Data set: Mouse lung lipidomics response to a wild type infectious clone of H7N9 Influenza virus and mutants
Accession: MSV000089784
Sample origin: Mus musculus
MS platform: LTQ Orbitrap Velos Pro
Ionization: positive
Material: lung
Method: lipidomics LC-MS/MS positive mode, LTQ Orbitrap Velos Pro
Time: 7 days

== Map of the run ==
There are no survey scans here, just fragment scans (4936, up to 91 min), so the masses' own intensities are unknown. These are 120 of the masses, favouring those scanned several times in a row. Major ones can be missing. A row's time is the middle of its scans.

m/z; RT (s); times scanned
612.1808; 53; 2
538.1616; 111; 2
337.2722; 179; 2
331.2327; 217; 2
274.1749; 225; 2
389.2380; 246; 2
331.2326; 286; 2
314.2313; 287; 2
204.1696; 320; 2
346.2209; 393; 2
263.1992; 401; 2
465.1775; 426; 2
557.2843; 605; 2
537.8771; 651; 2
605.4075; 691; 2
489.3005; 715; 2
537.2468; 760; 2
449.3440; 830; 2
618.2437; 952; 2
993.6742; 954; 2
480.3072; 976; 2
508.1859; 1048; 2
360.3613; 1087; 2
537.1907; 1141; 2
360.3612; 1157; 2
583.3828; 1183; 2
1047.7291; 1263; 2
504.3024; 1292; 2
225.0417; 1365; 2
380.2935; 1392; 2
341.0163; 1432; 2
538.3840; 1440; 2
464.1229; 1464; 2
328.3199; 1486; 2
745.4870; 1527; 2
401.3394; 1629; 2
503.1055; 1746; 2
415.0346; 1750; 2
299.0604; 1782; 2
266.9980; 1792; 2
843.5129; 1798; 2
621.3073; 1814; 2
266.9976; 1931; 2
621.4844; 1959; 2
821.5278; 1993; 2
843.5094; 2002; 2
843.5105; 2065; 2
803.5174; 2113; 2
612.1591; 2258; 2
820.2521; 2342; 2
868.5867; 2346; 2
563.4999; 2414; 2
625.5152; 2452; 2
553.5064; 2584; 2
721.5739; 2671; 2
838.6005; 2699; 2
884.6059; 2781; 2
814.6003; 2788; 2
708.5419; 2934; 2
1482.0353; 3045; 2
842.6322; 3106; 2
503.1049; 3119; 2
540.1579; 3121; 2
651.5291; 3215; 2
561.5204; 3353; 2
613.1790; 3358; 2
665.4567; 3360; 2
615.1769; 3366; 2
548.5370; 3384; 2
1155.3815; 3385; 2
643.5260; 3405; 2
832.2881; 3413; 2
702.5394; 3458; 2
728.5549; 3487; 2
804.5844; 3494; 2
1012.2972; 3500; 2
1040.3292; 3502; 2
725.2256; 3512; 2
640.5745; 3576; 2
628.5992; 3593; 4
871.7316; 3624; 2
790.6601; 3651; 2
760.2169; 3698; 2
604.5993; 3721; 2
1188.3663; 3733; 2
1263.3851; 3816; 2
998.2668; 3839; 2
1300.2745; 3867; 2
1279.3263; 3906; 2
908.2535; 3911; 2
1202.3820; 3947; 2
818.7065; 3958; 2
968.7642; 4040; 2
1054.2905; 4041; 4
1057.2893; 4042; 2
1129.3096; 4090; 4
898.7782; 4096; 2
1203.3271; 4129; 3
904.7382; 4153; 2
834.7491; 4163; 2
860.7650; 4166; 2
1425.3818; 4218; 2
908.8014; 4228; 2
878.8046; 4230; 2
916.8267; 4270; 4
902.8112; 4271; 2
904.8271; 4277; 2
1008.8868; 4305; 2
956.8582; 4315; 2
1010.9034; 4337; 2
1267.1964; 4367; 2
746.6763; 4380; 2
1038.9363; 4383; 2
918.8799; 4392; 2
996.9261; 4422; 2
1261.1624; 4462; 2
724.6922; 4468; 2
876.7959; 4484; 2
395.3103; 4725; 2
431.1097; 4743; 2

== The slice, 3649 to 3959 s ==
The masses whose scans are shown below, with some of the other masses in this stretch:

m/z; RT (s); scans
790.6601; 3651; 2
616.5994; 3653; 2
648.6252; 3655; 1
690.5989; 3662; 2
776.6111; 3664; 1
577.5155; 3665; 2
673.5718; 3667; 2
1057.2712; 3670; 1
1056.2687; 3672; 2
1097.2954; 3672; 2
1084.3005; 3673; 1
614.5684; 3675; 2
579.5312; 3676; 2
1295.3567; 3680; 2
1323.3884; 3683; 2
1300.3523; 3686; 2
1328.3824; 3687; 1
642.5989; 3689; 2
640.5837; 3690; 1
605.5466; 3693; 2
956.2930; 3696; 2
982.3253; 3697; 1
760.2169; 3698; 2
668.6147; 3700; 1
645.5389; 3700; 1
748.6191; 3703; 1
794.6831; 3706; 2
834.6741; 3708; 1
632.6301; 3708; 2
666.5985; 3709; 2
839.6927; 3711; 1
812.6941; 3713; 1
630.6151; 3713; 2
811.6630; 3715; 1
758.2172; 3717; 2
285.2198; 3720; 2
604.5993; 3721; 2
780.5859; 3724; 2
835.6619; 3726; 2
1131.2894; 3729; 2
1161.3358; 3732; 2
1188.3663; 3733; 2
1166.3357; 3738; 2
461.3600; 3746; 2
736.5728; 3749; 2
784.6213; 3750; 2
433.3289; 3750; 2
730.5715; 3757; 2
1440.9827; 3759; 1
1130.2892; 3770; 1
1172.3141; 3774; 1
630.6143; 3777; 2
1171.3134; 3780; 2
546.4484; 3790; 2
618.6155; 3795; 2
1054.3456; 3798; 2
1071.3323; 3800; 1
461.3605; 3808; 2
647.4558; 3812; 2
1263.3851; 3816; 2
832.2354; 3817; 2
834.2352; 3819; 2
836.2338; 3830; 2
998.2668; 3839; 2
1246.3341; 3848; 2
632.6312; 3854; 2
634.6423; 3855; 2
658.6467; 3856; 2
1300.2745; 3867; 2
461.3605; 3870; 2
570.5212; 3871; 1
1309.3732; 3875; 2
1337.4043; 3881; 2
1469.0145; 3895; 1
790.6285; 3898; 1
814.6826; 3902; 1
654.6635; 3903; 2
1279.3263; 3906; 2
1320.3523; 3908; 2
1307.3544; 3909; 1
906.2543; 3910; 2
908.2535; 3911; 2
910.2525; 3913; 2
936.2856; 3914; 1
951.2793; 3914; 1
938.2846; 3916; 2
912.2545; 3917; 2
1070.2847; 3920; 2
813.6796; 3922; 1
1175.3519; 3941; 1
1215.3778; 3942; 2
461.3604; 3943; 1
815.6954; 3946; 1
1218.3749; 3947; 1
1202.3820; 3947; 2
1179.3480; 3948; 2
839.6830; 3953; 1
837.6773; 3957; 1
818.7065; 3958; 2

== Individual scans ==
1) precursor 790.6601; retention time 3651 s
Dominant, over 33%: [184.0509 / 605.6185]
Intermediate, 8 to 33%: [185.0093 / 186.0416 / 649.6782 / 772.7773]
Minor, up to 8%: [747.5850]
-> A weak lead: PC O-37:0, C45H92NO7P, [M+H]+. (p = 0.69).
Assigned peaks: 605.6185 C41H81O2+

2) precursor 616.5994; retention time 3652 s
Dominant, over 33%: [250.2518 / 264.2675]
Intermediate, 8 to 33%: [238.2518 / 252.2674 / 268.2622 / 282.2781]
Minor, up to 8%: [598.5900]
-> [M+H-H2O]+ of Cer 41:2;O2, C41H79NO3 (rule-based lipid annotation).
Assigned peaks: 238.2518 C16H32N+ | 250.2518 C17H32N+ | 252.2674 C17H34N+ | 264.2675 C18H34N+ | 268.2622 C17H34NO+ | 282.2781 C18H36NO+ | 598.5900 C41H76NO+

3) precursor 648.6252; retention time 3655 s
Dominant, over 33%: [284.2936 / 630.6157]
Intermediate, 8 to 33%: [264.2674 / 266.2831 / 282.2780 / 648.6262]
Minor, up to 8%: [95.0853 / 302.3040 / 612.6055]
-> C42H82NO3+; most likely C42H81NO3 as [M+H]+. No structure assigned. (p = 0.98).
Assigned peaks: 95.0853 C7H11+ | 264.2674 C18H34N+ | 266.2831 C18H36N+ | 282.2780 C18H36NO+ | 284.2936 C18H38NO+ | 302.3040 C18H40NO2+ | 612.6055 C42H78NO+ | 630.6157 C42H80NO2+ | 648.6262 C42H82NO3+ precursor

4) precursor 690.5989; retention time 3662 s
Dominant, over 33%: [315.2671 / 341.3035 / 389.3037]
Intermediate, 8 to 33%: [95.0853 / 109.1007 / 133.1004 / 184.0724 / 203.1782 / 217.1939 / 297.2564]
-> diacylglycerol; DG 18:0_22:4; C43H76O5; [M+NH4]+.
Assigned peaks: 95.0853 C7H11+ | 109.1007 C8H13+ | 133.1004 C10H13+ | 203.1782 C15H23+ | 217.1939 C16H25+ | 297.2564 C22H33+ | 315.2671 C22H35O+ | 341.3035 C21H41O3+ | 389.3037 C25H41O3+

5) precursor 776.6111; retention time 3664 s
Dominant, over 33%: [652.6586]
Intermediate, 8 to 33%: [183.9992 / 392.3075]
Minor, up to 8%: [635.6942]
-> C43H87NO8P+; most likely C43H86NO8P as [M+H]+. No structure assigned. A better scan would help confirm this. (p = 0.79).
Assigned peaks: 183.9992 C3H7NO6P+ | 652.6586 C42H86NO3+

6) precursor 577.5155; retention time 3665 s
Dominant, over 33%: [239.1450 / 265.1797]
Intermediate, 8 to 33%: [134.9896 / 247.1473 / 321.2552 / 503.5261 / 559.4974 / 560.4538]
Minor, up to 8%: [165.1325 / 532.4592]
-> Composition C37H69O4+; not identified further. A better scan would help confirm this.

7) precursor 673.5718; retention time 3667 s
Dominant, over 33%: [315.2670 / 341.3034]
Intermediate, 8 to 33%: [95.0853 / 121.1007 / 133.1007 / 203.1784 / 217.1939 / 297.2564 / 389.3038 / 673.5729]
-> C43H77O5+; most likely C43H76O5 as [M+H]+. No structure assigned. (p = 0.99).
Assigned peaks: 95.0853 C7H11+ | 121.1007 C9H13+ | 133.1007 C10H13+ | 203.1784 C15H23+ | 217.1939 C16H25+ | 297.2564 C22H33+ | 315.2670 C22H35O+ | 341.3034 C21H41O3+ | 389.3038 C25H41O3+ | 673.5729 C43H77O5+ precursor

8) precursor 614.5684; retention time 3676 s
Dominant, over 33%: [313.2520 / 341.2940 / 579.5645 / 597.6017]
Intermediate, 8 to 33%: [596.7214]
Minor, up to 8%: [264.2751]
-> Ion formula probably C37H76NO5+. A better scan would help confirm this.

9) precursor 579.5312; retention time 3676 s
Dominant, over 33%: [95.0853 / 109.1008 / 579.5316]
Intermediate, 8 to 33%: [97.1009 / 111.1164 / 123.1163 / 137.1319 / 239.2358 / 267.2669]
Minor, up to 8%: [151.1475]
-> Ion formula probably C37H71O4+.
Assigned peaks: 95.0853 C7H11+ | 97.1009 C7H13+ | 109.1008 C8H13+ | 111.1164 C8H15+ | 123.1163 C9H15+ | 137.1319 C10H17+ | 151.1475 C11H19+ | 239.2358 C16H31O+ | 267.2669 C18H35O+ | 579.5316 C37H71O4+ precursor

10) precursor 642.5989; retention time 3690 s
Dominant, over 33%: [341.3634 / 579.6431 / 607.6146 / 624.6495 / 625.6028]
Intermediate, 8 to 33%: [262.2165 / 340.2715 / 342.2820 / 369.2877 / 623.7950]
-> Ion formula probably C39H80NO5+. Much of the strong signal is not assigned to this ion.

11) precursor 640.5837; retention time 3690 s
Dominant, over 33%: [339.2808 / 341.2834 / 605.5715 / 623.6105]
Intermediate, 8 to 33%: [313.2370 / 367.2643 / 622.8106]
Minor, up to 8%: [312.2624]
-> Composition C39H78NO5+; not identified further. (p = 1.00). Class: Glycerolipids.
Assigned peaks: 313.2370 C18H33O4+ | 341.2834 C24H37O+

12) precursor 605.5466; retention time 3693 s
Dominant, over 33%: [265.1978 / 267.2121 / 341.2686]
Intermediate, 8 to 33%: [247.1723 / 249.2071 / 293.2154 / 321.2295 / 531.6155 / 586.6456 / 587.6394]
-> Ion formula probably C39H73O4+.

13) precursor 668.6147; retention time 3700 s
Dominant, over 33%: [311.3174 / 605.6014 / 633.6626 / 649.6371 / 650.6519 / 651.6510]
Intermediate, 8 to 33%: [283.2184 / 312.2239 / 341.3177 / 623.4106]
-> Ion formula probably C41H82NO5+. Much of the strong signal is not assigned to this ion.

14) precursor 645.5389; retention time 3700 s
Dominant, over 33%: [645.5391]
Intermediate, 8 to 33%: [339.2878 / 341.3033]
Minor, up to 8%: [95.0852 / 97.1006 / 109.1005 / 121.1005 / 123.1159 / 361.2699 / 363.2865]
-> C39H74NaO5+; most likely C39H74O5 as [M+Na]+. No structure assigned. (p = 0.97).
Assigned peaks: 95.0852 C7H11+ | 97.1006 C7H13+ | 109.1005 C8H13+ | 121.1005 C9H13+ | 123.1159 C9H15+ | 339.2878 C21H39O3+ | 341.3033 C21H41O3+ | 361.2699 C21H38NaO3+ | 645.5391 C39H74NaO5+ precursor

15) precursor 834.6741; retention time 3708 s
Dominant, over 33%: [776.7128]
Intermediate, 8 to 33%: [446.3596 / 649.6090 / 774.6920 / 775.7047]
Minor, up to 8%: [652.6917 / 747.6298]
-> Ion formula probably C48H93NNaO8+. Another ion of the same compound would help confirm this.

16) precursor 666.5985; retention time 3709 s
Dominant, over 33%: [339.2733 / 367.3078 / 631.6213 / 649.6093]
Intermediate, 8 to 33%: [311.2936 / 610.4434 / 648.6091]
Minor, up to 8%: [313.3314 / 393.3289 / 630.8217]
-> Composition C41H80NO5+; not identified further. A better scan would help confirm this. Much of the strong signal is not assigned to this ion.

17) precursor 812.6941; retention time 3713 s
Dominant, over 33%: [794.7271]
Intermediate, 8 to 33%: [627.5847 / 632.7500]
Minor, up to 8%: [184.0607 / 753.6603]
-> Ion formula probably C48H94NO8+. Much of the strong signal is not assigned to this ion.

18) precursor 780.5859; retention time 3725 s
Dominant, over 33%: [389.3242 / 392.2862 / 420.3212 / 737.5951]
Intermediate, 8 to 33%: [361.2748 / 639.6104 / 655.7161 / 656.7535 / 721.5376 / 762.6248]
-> Ion formula probably C45H83NO7P+.

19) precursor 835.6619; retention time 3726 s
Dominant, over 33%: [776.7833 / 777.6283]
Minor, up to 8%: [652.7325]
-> Composition C47H93N2NaO6P+; not identified further. A better scan would help confirm this. Much of the strong signal is not assigned to this ion.

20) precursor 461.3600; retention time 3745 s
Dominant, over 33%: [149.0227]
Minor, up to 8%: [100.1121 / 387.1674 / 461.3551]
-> C29H49O4+; most likely C29H48O4 as [M+H]+. No structure assigned. (p = 0.91).
Candidates for C29H48O4 [M+H]+, with the chance of each: 1-O-decyl 2-O-undecyl benzene-1,2-dicarboxylate, CCCCCCCCCCCOC(=O)c1ccccc1C(=O)OCCCCCCCCCC: 16% | 2-henicosoxycarbonylbenzoic acid, CCCCCCCCCCCCCCCCCCCCCOC(=O)c1ccccc1C(=O)O: 10% | 2-O-heptan-2-yl 1-O-tetradecyl benzene-1,2-dicarboxylate, CCCCCCCCCCCCCCOC(=O)c1ccccc1C(=O)OC(C)CCCCC: 3% | other: 71%
Assigned peaks: 149.0227 C8H5O3+

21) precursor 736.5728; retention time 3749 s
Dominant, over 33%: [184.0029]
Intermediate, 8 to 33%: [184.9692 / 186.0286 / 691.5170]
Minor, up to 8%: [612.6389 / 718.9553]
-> Formula candidates: C40H84NO6P2+ 0.43.

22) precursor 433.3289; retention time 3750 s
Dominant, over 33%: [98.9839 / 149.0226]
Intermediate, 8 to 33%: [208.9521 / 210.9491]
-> Ion formula probably C27H45O4+. Much of the strong signal is not assigned to this ion.

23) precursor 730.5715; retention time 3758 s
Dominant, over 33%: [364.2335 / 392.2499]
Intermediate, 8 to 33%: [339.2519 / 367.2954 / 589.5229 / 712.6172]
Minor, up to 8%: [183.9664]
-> Ion formula probably C41H81NO7P+.
Assigned peaks: 339.2519 C20H35O4+ | 367.2954 C19H44O4P+

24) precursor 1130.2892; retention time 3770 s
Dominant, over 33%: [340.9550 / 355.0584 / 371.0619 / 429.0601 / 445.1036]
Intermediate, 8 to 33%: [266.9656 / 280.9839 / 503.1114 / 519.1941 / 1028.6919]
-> Likely siloxane background ion. A better scan would help confirm this. (p = 0.93)

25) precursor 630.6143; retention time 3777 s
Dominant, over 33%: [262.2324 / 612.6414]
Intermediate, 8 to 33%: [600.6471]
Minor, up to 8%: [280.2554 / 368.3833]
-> Composition C42H80NO2+; not identified further. A better scan would help confirm this. Much of the strong signal is not assigned to this ion.

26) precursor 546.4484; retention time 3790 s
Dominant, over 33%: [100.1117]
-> Ion formula probably C34H60NO4+. (p = 0.64).
Assigned peaks: 100.1117 C6H14N+

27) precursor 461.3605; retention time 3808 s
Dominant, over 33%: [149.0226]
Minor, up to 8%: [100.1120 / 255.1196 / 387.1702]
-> C29H49O4+; most likely C29H48O4 as [M+H]+. No structure assigned. (p = 0.92).
Candidates for C29H48O4 [M+H]+, with the chance of each: 1-O-decyl 2-O-undecyl benzene-1,2-dicarboxylate, CCCCCCCCCCCOC(=O)c1ccccc1C(=O)OCCCCCCCCCC: 16% | 2-henicosoxycarbonylbenzoic acid, CCCCCCCCCCCCCCCCCCCCCOC(=O)c1ccccc1C(=O)O: 10% | 2-O-heptan-2-yl 1-O-tetradecyl benzene-1,2-dicarboxylate, CCCCCCCCCCCCCCOC(=O)c1ccccc1C(=O)OC(C)CCCCC: 3% | other: 71%
Assigned peaks: 149.0226 C8H5O3+

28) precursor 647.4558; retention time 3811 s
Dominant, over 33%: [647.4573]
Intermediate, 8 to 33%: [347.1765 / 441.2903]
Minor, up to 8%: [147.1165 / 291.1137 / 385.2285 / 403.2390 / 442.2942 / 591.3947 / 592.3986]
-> [M+H]+ of C42H63O3P; a weak lead is Irgafos 168, CC(C)(C)c1ccc(OP(Oc2ccc(C(C)(C)C)cc2C(C)(C)C)Oc2ccc(C(C)(C)C)cc2C(C)(C)C)c(C(C)(C)C)c1 or something close to it. (p = 0.50).
Candidates for C42H63O3P [M+H]+, with the chance of each: Irgafos 168, CC(C)(C)c1ccc(OP(Oc2ccc(C(C)(C)C)cc2C(C)(C)C)Oc2ccc(C(C)(C)C)cc2C(C)(C)C)c(C(C)(C)C)c1: 38% | tris(3,5-ditert-butylphenyl) phosphite, CC(C)(C)c1cc(OP(Oc2cc(C(C)(C)C)cc(C(C)(C)C)c2)Oc2cc(C(C)(C)C)cc(C(C)(C)C)c2)cc(C(C)(C)C)c1: 3% | other: 59%
Assigned peaks: 147.1165 C11H15+ | 291.1137 C16H20O3P+ | 403.2390 C24H36O3P+ | 591.3947 C38H56O3P+ | 647.4573 C42H64O3P+ precursor

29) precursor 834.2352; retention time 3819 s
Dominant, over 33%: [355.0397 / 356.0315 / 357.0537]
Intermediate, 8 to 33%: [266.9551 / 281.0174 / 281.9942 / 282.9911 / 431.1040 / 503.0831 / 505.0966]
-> Likely siloxane background ion. A better scan would help confirm this. (p = 0.93)

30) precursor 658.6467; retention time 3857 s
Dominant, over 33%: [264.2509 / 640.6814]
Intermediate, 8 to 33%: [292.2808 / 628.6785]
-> Composition C44H84NO2+; not identified further. A better scan would help confirm this. Much of the strong signal is not assigned to this ion.

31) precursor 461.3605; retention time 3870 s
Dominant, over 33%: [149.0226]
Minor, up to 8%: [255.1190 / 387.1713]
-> C29H49O4+; most likely C29H48O4 as [M+H]+. No structure assigned. (p = 0.91).
Candidates for C29H48O4 [M+H]+, with the chance of each: 1-O-decyl 2-O-undecyl benzene-1,2-dicarboxylate, CCCCCCCCCCCOC(=O)c1ccccc1C(=O)OCCCCCCCCCC: 16% | 2-henicosoxycarbonylbenzoic acid, CCCCCCCCCCCCCCCCCCCCCOC(=O)c1ccccc1C(=O)O: 10% | 2-O-heptan-2-yl 1-O-tetradecyl benzene-1,2-dicarboxylate, CCCCCCCCCCCCCCOC(=O)c1ccccc1C(=O)OC(C)CCCCC: 3% | other: 71%
Assigned peaks: 149.0226 C8H5O3+

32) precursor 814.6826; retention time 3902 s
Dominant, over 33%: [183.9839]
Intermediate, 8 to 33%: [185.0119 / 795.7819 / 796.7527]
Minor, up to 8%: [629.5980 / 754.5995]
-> Ion formula probably C47H94N2O6P+. The selected precursor is its M+1 isotope peak.

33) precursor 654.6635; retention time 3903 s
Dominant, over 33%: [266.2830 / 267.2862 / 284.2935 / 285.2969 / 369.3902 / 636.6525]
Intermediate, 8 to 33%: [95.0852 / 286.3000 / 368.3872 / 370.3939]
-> Losses from the precursor: H2O to 636.6525. Low-mass fragments fit 95.0852 C7H11+.

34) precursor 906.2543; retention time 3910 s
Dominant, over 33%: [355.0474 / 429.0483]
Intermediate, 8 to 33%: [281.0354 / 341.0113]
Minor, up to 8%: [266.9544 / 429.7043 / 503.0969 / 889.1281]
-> Likely siloxane background ion. A better scan would help confirm this. (p = 0.93)

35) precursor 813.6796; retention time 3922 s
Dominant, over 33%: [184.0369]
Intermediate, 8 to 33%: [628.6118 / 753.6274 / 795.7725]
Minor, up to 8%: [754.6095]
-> C47H94N2O6P+; most likely C47H93N2O6P as [M+H]+. No structure assigned. A better scan would help confirm this. (p = 0.74).
Assigned peaks: 184.0369 C4H11NO5P+ | 753.6274 C44H86N2O5P+ | 754.6095 C44H85NO6P+

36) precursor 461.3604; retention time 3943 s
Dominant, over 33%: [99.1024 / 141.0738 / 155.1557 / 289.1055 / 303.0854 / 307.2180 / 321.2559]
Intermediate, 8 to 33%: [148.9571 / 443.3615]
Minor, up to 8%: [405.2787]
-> Composition C29H49O4+; not identified further. A better scan would help confirm this. Much of the strong signal is not assigned to this ion.

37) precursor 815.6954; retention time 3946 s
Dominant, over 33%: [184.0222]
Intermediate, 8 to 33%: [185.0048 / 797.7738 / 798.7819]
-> Ion formula probably C47H96N2O6P+.

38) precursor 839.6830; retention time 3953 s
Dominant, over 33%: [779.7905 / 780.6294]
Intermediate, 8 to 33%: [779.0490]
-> Ion formula probably C47H95N2NaO6P+. The selected precursor is its M+2 isotope peak.

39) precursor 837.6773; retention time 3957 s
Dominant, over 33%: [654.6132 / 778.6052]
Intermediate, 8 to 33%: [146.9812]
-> Likely the lipid SM 42:1;O2 (C47H95N2O6P, [M+Na]+). (p = 0.83).
Assigned peaks: 146.9812 C2H5NaO4P+ | 778.6052 C44H86NNaO6P+

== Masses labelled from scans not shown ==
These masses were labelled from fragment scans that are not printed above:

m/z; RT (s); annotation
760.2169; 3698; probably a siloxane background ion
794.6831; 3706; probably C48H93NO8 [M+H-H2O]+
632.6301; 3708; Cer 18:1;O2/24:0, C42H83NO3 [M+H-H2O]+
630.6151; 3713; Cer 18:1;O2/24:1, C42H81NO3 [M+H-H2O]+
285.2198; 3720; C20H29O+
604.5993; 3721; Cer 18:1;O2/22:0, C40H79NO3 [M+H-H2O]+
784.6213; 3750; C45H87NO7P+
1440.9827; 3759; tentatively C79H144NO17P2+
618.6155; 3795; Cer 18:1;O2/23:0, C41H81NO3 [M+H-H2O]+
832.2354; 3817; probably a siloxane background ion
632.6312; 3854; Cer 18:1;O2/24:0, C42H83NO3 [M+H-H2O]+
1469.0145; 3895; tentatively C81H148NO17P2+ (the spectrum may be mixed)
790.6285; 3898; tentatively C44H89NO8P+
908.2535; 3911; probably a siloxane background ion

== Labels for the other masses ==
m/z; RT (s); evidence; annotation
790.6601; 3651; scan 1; tentatively PC O-37:0, C45H92NO7P [M+H]+
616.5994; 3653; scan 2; Cer 41:2;O2, C41H79NO3 [M+H-H2O]+
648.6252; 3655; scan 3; probably C42H81NO3 [M+H]+
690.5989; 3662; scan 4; DG 18:0_22:4, C43H76O5 [M+NH4]+
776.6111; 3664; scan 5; probably C43H86NO8P [M+H]+
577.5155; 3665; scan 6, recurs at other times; probably C37H69O4+ (perhaps background, or a peak's tail)
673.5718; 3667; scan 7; probably C43H76O5 [M+H]+
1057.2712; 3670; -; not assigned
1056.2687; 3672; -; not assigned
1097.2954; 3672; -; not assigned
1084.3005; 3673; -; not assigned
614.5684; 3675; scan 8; tentatively C37H76NO5+
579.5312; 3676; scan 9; tentatively C37H71O4+
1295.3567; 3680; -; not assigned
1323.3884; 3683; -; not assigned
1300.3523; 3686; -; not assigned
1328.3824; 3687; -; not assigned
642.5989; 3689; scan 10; tentatively C39H80NO5+ (the spectrum may be mixed)
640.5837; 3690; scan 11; C39H78NO5+
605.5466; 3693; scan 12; tentatively C39H73O4+
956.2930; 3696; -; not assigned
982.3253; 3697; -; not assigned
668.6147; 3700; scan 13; tentatively C41H82NO5+ (the spectrum may be mixed)
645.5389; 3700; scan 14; probably C39H74O5 [M+Na]+
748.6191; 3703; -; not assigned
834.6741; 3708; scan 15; tentatively C48H93NNaO8+
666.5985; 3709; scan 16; probably C41H80NO5+ (the spectrum may be mixed)
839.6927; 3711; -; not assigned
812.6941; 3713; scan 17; tentatively C48H94NO8+ (the spectrum may be mixed)
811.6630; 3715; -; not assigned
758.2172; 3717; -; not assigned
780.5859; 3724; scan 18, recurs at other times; tentatively C45H83NO7P+ (perhaps background, or a peak's tail)
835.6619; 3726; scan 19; probably C47H93N2NaO6P+ (the spectrum may be mixed)
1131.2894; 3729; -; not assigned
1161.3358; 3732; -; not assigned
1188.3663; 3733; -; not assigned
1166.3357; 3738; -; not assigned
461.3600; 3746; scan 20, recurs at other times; probably C29H48O4 [M+H]+ (perhaps background, or a peak's tail)
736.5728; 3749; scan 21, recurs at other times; not assigned (perhaps background, or a peak's tail)
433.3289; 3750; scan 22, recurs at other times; tentatively C27H45O4+ (the spectrum may be mixed) (perhaps background, or a peak's tail)
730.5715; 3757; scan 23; tentatively C41H81NO7P+
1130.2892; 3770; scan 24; probably a siloxane background ion
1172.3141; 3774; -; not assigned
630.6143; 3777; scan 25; probably C42H80NO2+ (the spectrum may be mixed)
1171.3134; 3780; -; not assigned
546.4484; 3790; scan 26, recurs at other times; tentatively C34H60NO4+ (perhaps background, or a peak's tail)
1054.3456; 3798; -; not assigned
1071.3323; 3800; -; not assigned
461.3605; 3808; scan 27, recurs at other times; probably C29H48O4 [M+H]+ (perhaps background, or a peak's tail)
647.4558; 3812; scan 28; tentatively Irgafos 168 or an isomer, C42H63O3P [M+H]+, usually a lab contaminant
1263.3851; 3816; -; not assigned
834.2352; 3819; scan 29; probably a siloxane background ion
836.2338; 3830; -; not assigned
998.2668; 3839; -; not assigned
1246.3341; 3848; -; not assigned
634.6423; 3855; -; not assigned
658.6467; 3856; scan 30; probably C44H84NO2+ (the spectrum may be mixed)
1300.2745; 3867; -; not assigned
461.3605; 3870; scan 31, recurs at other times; probably C29H48O4 [M+H]+ (perhaps background, or a peak's tail)
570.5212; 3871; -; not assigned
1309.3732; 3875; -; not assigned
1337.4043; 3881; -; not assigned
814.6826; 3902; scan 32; perhaps an isotope peak of C47H94N2O6P+
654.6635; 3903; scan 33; not assigned
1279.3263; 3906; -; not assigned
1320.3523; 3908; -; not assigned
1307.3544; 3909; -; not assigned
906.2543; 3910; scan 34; probably a siloxane background ion
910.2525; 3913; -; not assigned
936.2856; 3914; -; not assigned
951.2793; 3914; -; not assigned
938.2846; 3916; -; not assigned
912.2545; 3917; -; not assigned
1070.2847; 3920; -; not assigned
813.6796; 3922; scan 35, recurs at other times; probably C47H93N2O6P [M+H]+ (perhaps background, or a peak's tail)
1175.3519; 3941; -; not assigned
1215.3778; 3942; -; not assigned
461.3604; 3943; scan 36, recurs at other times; probably C29H49O4+ (the spectrum may be mixed) (perhaps background, or a peak's tail)
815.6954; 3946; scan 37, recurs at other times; tentatively C47H96N2O6P+ (perhaps background, or a peak's tail)
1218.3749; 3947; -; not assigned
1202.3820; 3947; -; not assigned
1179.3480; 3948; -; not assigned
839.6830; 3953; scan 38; perhaps an isotope peak of C47H95N2NaO6P+
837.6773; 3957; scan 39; likely SM 42:1;O2, C47H95N2O6P [M+Na]+
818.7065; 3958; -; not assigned